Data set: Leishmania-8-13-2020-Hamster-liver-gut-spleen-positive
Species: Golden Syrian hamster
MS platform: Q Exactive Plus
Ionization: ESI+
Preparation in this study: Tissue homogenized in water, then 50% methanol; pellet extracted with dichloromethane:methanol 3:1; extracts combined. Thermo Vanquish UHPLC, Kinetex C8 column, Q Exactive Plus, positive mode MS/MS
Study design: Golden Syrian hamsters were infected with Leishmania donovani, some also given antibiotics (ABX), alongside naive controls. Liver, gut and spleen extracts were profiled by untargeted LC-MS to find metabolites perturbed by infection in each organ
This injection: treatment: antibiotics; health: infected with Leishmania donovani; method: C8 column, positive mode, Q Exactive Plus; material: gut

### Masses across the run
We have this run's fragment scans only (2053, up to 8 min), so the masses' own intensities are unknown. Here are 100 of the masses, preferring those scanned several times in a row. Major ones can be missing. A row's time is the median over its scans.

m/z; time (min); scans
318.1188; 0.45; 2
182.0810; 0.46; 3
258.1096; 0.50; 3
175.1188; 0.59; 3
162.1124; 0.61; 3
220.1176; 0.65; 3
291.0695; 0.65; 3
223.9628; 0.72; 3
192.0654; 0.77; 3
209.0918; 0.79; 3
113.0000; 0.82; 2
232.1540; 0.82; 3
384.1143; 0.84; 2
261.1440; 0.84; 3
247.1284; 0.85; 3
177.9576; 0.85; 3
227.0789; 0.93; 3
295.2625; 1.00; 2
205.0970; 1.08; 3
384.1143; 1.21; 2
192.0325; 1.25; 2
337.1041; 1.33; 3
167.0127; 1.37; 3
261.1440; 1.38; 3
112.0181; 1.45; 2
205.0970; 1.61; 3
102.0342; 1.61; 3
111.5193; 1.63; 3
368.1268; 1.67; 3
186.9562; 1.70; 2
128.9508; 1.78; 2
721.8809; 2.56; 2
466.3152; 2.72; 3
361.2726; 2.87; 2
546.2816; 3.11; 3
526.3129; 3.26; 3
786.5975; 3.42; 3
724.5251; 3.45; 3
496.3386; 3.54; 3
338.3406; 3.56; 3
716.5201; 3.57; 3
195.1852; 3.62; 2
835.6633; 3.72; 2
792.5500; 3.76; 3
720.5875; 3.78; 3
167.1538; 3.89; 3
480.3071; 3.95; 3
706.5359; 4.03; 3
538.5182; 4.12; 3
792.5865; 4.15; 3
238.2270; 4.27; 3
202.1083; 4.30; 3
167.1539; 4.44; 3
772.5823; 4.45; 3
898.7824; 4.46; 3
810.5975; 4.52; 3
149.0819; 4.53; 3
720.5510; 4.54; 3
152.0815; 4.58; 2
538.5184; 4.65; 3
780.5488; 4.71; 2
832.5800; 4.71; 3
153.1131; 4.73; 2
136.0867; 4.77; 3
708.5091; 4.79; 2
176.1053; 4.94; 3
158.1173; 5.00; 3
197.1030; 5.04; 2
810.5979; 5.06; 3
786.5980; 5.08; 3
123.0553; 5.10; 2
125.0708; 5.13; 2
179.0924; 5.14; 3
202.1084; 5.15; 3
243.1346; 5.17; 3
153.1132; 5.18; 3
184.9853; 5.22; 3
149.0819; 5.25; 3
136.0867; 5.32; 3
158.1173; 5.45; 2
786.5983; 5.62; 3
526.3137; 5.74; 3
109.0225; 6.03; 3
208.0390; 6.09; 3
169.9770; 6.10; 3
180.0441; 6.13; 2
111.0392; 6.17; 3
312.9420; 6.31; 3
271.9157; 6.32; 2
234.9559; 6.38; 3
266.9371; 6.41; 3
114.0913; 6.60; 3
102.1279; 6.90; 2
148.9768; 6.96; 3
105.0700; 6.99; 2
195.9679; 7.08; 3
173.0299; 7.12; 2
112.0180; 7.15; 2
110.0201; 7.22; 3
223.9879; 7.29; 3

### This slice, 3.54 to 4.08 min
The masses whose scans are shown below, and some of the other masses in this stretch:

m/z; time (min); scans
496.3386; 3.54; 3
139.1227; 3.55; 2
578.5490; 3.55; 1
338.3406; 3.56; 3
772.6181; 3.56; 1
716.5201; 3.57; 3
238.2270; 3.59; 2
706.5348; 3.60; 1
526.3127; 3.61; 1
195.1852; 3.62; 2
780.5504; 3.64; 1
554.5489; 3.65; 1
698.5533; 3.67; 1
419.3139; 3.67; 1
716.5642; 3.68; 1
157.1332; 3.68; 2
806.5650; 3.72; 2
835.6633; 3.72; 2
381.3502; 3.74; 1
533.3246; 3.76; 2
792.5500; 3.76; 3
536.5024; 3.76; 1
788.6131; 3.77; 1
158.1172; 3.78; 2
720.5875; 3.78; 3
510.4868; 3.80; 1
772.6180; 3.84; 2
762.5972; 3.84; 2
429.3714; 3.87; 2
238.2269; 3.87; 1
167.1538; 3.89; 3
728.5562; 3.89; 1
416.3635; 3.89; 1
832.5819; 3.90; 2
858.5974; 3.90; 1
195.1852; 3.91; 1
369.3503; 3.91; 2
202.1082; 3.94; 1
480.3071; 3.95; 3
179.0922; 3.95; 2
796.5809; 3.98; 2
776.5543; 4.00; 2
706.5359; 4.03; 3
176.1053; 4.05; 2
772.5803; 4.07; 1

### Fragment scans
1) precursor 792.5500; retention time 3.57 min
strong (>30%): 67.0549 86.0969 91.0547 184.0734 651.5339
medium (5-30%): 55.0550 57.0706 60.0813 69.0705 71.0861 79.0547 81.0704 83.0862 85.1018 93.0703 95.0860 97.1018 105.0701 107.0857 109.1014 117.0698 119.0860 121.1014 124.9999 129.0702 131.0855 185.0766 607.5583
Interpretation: Best ion formula, uncertain: C45H79NO8P+. Likely class: Glycerophospholipids.
Peak formulas, by exact mass: 55.0550 C4H7+; 57.0706 C4H9+; 60.0813 C3H10N+; 67.0549 C5H7+; 69.0705 C5H9+; 71.0861 C5H11+; 79.0547 C6H7+; 81.0704 C6H9+; 83.0862 C6H11+; 85.1018 C6H13+; 86.0969 C5H12N+; 91.0547 C7H7+; 93.0703 C7H9+; 95.0860 C7H11+; 97.1018 C7H13+; 105.0701 C8H9+; 107.0857 C8H11+; 109.1014 C8H13+; 117.0698 C9H9+; 119.0860 C9H11+; 121.1014 C9H13+; 124.9999 C2H6O4P+; 129.0702 C10H9+; 131.0855 C10H11+; 184.0734 C5H15NO4P+

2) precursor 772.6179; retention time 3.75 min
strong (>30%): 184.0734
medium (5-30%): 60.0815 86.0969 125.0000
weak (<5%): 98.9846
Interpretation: ether phosphatidylcholine; PC O-36:2; C44H86NO7P; [M+H]+. Sum composition; the individual chains are not resolved.
Peak formulas, by exact mass: 60.0815 C3H10N+; 86.0969 C5H12N+; 125.0000 C2H6O4P+; 184.0734 C5H15NO4P+

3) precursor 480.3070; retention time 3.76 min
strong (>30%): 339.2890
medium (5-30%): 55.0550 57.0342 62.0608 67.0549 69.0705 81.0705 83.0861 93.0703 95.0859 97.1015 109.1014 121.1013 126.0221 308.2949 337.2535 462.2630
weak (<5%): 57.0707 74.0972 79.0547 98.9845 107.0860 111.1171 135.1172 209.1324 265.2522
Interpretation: lysophosphatidylethanolamine; LPE 18:1; C23H46NO7P; [M+H]+.
Peak formulas, by exact mass: 55.0550 C4H7+; 57.0342 C3H5O+; 57.0707 C4H9+; 62.0608 C2H8NO+; 67.0549 C5H7+; 69.0705 C5H9+; 74.0972 C4H12N+; 79.0547 C6H7+; 81.0705 C6H9+; 83.0861 C6H11+; 93.0703 C7H9+; 95.0859 C7H11+; 97.1015 C7H13+; 98.9845 H4O4P+; 107.0860 C8H11+; 109.1014 C8H13+; 121.1013 C9H13+; 265.2522 C18H33O+; 308.2949 C20H38NO+; 339.2890 C21H39O3+

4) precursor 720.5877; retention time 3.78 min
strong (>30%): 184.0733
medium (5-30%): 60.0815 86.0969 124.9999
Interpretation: ether phosphatidylcholine; PC O-32:0; C40H82NO7P; [M+H]+.
Peak formulas, by exact mass: 60.0815 C3H10N+; 86.0969 C5H12N+; 124.9999 C2H6O4P+; 184.0733 C5H15NO4P+

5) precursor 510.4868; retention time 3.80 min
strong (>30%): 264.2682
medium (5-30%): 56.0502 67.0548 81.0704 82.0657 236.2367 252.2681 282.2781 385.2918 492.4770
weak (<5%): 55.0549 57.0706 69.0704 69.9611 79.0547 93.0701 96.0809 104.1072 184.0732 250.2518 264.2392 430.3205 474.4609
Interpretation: Cer 18:1;O2/14:0, C32H63NO3, [M+H]+; ceramide by its class-specific fragments.
Peak formulas, by exact mass: 56.0502 C3H6N+; 67.0548 C5H7+; 81.0704 C6H9+; 82.0657 C5H8N+; 93.0701 C7H9+; 96.0809 C6H10N+; 236.2367 C16H30N+; 252.2681 C17H34N+; 264.2682 C18H34N+; 492.4770 C32H62NO2+ (H2O lost)

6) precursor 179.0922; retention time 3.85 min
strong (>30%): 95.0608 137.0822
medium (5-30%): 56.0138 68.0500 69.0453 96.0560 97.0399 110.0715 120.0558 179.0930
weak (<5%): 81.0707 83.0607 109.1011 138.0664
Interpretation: Composition C8H11N4O+; not identified further. Likely class: Azoles.
Peak formulas, by exact mass: 56.0138 C2H2NO+; 68.0500 C4H6N+; 69.0453 C3H5N2+; 95.0608 C5H7N2+ (C3H4N2O lost); 96.0560 C4H6N3+ (C4H5NO lost); 97.0399 C4H5N2O+ (C4H6N2 lost); 110.0715 C5H8N3+ (C3H3NO lost); 120.0558 C6H6N3+ (C2H5NO lost); 137.0822 C6H9N4+ (C2H2O lost); 179.0930 precursor

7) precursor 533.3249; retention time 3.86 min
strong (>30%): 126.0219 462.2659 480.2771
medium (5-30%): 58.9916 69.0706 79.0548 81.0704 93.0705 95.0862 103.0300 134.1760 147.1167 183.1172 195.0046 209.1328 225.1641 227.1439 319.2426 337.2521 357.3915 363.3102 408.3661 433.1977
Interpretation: Level 3: C26H45NO7S | [M+NH4]+ | Taurocholic acid or isomer | CC(CCC(O)=NCCS(=O)(=O)O)C1CCC2C3C(O)CC4CC(O)CCC4(C)C3CC(O)C12C. Compound class: Lipids and lipid-like molecules > Steroids and steroid derivatives.
Peak formulas, by exact mass: 126.0219 C2H8NO3S+; 227.1439 C16H19O+; 480.2771 C26H42NO5S+ (2 H2O + NH3 lost)

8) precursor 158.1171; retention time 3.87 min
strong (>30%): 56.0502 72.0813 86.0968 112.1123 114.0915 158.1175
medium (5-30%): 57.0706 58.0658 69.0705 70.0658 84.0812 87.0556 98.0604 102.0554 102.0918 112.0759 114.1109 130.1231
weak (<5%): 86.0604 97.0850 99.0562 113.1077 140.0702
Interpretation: Likely formula C8H15NO2 ([M+H]+, ion C8H16NO2+).
Peak formulas, by exact mass: 56.0502 C3H6N+; 57.0706 C4H9+; 58.0658 C3H8N+; 69.0705 C5H9+ (C3H7NO2 lost); 70.0658 C4H8N+ (C4H8O2 lost); 72.0813 C4H10N+ (C4H6O2 lost); 84.0812 C5H10N+ (C3H6O2 lost); 86.0968 C5H12N+ (C3H4O2 lost); 98.0604 C5H8NO+ (C3H8O lost); 102.0554 C4H8NO2+ (C4H8 lost); 102.0918 C5H12NO+ (C3H4O lost); 112.0759 C6H10NO+ (C2H6O lost); 112.1123 C7H14N+ (CH2O2 lost); 114.0915 C6H12NO+ (C2H4O lost); 130.1231 C7H16NO+ (CO lost); 158.1175 precursor
Ranked candidates for C8H15NO2 [M+H]+: 2-(ethenylamino)-4-methylpentanoic acid, C=CNC(CC(C)C)C(=O)O, p=0.12; 2-methyl-4-(2-methylpropyl)-1,3-oxazolidin-5-one, CC(C)CC1NC(C)OC1=O, p=0.04; not listed, p=0.84

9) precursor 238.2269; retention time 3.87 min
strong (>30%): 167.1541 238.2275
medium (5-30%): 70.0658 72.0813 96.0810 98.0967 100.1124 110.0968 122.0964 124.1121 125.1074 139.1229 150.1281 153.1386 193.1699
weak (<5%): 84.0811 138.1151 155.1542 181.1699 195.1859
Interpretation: Composition C14H28N3+; not identified further.
Peak formulas, by exact mass: 70.0658 C4H8N+; 72.0813 C4H10N+; 96.0810 C6H10N+; 98.0967 C6H12N+; 100.1124 C6H14N+; 110.0968 C7H12N+; 122.0964 C8H12N+; 124.1121 C8H14N+; 125.1074 C7H13N2+; 139.1229 C8H15N2+ (C6H13N lost); 150.1281 C10H16N+ (C4H12N2 lost); 153.1386 C9H17N2+ (C5H11N lost); 167.1541 C10H19N2+ (C4H9N lost); 193.1699 C12H21N2+ (C2H7N lost); 238.2275 precursor

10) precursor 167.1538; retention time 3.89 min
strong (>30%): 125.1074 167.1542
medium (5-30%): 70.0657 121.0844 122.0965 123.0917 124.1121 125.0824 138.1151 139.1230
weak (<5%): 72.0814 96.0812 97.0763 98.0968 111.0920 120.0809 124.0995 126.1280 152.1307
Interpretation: Composition C10H19N2+; not identified further.
Peak formulas, by exact mass: 70.0657 C4H8N+ (C6H11N lost); 96.0812 C6H10N+ (C4H9N lost); 97.0763 C5H9N2+ (C5H10 lost); 98.0968 C6H12N+ (C4H7N lost); 122.0965 C8H12N+ (C2H7N lost); 123.0917 C7H11N2+ (C3H8 lost); 124.1121 C8H14N+ (C2H5N lost); 125.1074 C7H13N2+ (C3H6 lost); 126.1280 C8H16N+ (C2H3N lost); 139.1230 C8H15N2+ (C2H4 lost); 167.1542 precursor

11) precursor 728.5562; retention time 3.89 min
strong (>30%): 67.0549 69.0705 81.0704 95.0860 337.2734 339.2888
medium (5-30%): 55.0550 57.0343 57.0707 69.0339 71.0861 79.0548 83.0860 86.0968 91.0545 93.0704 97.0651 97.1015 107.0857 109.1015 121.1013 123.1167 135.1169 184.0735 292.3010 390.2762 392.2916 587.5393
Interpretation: Composition C41H79NO7P+; not identified further. Likely class: Glycerophospholipids.
Peak formulas, by exact mass: 55.0550 C4H7+; 57.0343 C3H5O+; 57.0707 C4H9+; 67.0549 C5H7+; 69.0339 C4H5O+; 69.0705 C5H9+; 71.0861 C5H11+; 79.0548 C6H7+; 81.0704 C6H9+; 83.0860 C6H11+; 86.0968 C5H12N+; 91.0545 C7H7+; 93.0704 C7H9+; 95.0860 C7H11+; 97.0651 C6H9O+; 97.1015 C7H13+; 107.0857 C8H11+; 109.1015 C8H13+; 121.1013 C9H13+; 123.1167 C9H15+; 135.1169 C10H15+; 184.0735 C5H15NO4P+; 292.3010 C20H38N+; 337.2734 C21H37O3+; 339.2888 C21H39O3+; 390.2762 C20H41NO4P+; 392.2916 C20H43NO4P+; 587.5393 C39H71O3+

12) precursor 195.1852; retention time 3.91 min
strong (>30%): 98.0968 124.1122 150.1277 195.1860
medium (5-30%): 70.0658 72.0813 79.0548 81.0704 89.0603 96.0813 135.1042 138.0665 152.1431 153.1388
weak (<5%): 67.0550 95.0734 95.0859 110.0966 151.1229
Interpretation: Composition C12H23N2+; not identified further.
Peak formulas, by exact mass: 67.0550 C5H7+; 70.0658 C4H8N+; 72.0813 C4H10N+; 79.0548 C6H7+; 81.0704 C6H9+; 95.0859 C7H11+; 96.0813 C6H10N+ (C6H13N lost); 98.0968 C6H12N+ (C6H11N lost); 110.0966 C7H12N+ (C5H11N lost); 124.1122 C8H14N+ (C4H9N lost); 135.1042 C9H13N+•; 150.1277 C10H16N+ (C2H7N lost); 152.1431 C10H18N+ (C2H5N lost); 153.1388 C9H17N2+ (C3H6 lost); 195.1860 precursor

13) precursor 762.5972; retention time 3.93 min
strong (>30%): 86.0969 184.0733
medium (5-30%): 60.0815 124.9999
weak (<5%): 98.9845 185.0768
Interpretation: PC 34:0, C42H84NO8P, [M+H]+; phosphatidylcholine by its class-specific fragments.
Peak formulas, by exact mass: 60.0815 C3H10N+; 86.0969 C5H12N+; 124.9999 C2H6O4P+; 184.0733 C5H15NO4P+

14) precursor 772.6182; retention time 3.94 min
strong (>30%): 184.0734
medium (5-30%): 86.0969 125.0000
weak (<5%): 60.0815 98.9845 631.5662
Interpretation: [M+H]+ of PC O-36:2, C44H86NO7P (rule-based lipid annotation). Sum composition; the individual chains are not resolved.
Peak formulas, by exact mass: 60.0815 C3H10N+; 86.0969 C5H12N+; 125.0000 C2H6O4P+; 184.0734 C5H15NO4P+

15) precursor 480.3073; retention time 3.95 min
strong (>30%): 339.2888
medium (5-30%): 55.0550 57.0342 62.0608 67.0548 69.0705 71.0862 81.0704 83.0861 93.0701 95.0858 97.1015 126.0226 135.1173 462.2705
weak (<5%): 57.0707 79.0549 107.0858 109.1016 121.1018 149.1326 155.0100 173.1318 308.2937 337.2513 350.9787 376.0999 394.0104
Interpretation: Lipid: LPE 18:1 (C23H46NO7P, [M+H]+). Double-bond position and branching are not determined.
Peak formulas, by exact mass: 55.0550 C4H7+; 57.0342 C3H5O+; 62.0608 C2H8NO+; 67.0548 C5H7+; 69.0705 C5H9+; 71.0862 C5H11+; 79.0549 C6H7+; 81.0704 C6H9+; 83.0861 C6H11+; 93.0701 C7H9+; 95.0858 C7H11+; 97.1015 C7H13+; 107.0858 C8H11+; 109.1016 C8H13+; 121.1018 C9H13+; 135.1173 C10H15+; 149.1326 C11H17+; 339.2888 C21H39O3+

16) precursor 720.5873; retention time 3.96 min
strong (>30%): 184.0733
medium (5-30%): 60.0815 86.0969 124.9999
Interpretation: [M+H]+ of PC O-32:0, C40H82NO7P (rule-based lipid annotation). Sum composition; the individual chains are not resolved.
Peak formulas, by exact mass: 60.0815 C3H10N+; 86.0969 C5H12N+; 124.9999 C2H6O4P+; 184.0733 C5H15NO4P+

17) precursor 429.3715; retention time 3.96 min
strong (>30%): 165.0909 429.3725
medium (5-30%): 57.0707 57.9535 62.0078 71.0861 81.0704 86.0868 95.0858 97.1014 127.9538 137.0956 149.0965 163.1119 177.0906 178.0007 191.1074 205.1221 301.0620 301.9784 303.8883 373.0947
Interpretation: Composition C29H49O2+; not identified further. Likely class: Prenol lipids.
Peak formulas, by exact mass: 57.0707 C4H9+; 71.0861 C5H11+; 81.0704 C6H9+; 95.0858 C7H11+; 97.1014 C7H13+; 137.0956 C9H13O+; 149.0965 C10H13O+; 163.1119 C11H15O+; 165.0909 C10H13O2+; 177.0906 C11H13O2+; 191.1074 C12H15O2+; 205.1221 C13H17O2+; 429.3725 precursor
Ranked candidates for C29H48O2 [M+H]+: Cc1c(C)c2c(c(C)c1O)CCC(C)(C=CCC(C)CCCC(C)CCCC(C)C)O2, p=0.26; not listed, p=0.74

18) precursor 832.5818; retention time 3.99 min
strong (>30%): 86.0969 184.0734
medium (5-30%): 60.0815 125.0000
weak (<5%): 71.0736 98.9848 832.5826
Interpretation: Level 3: PC 40:7 | C48H82NO8P | [M+H]+. Sum composition; the individual chains are not resolved.
Peak formulas, by exact mass: 60.0815 C3H10N+; 86.0969 C5H12N+; 125.0000 C2H6O4P+; 184.0734 C5H15NO4P+; 832.5826 precursor

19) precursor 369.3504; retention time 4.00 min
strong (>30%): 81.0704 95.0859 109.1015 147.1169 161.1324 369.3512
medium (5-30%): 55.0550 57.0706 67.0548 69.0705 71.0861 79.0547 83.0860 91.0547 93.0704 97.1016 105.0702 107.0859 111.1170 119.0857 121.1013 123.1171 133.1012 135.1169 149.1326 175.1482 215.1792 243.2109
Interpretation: Composition C27H45+; not identified further. Likely class: Steroids and steroid derivatives.
Peak formulas, by exact mass: 55.0550 C4H7+; 57.0706 C4H9+; 67.0548 C5H7+; 69.0705 C5H9+; 71.0861 C5H11+; 79.0547 C6H7+; 81.0704 C6H9+; 83.0860 C6H11+; 91.0547 C7H7+; 93.0704 C7H9+; 95.0859 C7H11+; 97.1016 C7H13+; 105.0702 C8H9+; 107.0859 C8H11+; 109.1015 C8H13+; 111.1170 C8H15+; 119.0857 C9H11+; 121.1013 C9H13+; 123.1171 C9H15+; 133.1012 C10H13+; 135.1169 C10H15+; 147.1169 C11H15+; 149.1326 C11H17+; 161.1324 C12H17+; 175.1482 C13H19+; 215.1792 C16H23+; 243.2109 C18H27+; 369.3512 precursor

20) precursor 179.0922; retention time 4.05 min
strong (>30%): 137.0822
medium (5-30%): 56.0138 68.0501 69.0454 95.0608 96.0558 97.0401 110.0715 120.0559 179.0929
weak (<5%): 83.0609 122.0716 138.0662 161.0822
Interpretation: Composition C8H11N4O+; not identified further.
Peak formulas, by exact mass: 56.0138 C2H2NO+; 68.0501 C4H6N+; 69.0454 C3H5N2+; 95.0608 C5H7N2+ (C3H4N2O lost); 96.0558 C4H6N3+ (C4H5NO lost); 97.0401 C4H5N2O+ (C4H6N2 lost); 110.0715 C5H8N3+ (C3H3NO lost); 120.0559 C6H6N3+ (C2H5NO lost); 137.0822 C6H9N4+ (C2H2O lost); 179.0929 precursor

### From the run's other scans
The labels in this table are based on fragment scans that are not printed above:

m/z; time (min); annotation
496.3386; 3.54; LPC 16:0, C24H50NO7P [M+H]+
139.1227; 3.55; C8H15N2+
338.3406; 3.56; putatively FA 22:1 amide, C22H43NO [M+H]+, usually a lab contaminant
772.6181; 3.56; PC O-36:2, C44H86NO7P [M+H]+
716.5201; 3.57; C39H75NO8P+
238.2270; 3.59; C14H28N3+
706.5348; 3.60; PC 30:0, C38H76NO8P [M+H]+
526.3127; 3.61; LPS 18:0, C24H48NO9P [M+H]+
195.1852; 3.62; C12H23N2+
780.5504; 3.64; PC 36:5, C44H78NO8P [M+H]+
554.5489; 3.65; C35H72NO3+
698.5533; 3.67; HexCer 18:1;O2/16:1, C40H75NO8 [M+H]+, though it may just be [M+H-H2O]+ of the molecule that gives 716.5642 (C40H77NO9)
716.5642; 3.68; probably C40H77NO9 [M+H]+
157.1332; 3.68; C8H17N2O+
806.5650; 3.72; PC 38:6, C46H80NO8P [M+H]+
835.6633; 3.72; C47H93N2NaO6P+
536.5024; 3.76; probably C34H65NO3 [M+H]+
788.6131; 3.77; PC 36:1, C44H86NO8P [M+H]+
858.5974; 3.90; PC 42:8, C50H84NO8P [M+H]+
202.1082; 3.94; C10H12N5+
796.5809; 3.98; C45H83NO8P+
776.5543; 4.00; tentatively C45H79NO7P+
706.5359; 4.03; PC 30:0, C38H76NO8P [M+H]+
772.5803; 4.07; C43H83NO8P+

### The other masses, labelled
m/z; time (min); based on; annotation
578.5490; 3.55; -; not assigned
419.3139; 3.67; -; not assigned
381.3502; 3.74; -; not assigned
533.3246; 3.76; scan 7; tentatively Taurocholic acid or an isomer, C26H45NO7S [M+NH4]+
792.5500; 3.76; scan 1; tentatively C45H79NO8P+
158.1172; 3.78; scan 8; probably C8H15NO2 [M+H]+
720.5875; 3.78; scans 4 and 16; PC O-32:0, C40H82NO7P [M+H]+
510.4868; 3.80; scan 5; Cer 18:1;O2/14:0, C32H63NO3 [M+H]+
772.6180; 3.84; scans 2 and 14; PC O-36:2, C44H86NO7P [M+H]+
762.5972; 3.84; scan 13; PC 34:0, C42H84NO8P [M+H]+
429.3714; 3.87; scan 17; C29H49O2+
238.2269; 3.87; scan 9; C14H28N3+
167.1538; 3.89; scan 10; C10H19N2+
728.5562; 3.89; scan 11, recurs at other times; C41H79NO7P+ (perhaps background, or a peak's tail)
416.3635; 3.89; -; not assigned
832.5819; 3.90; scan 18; PC 40:7, C48H82NO8P [M+H]+
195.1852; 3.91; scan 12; C12H23N2+
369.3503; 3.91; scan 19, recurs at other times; C27H45+ (perhaps background, or a peak's tail)
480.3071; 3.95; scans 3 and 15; LPE 18:1, C23H46NO7P [M+H]+
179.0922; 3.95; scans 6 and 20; C8H11N4O+
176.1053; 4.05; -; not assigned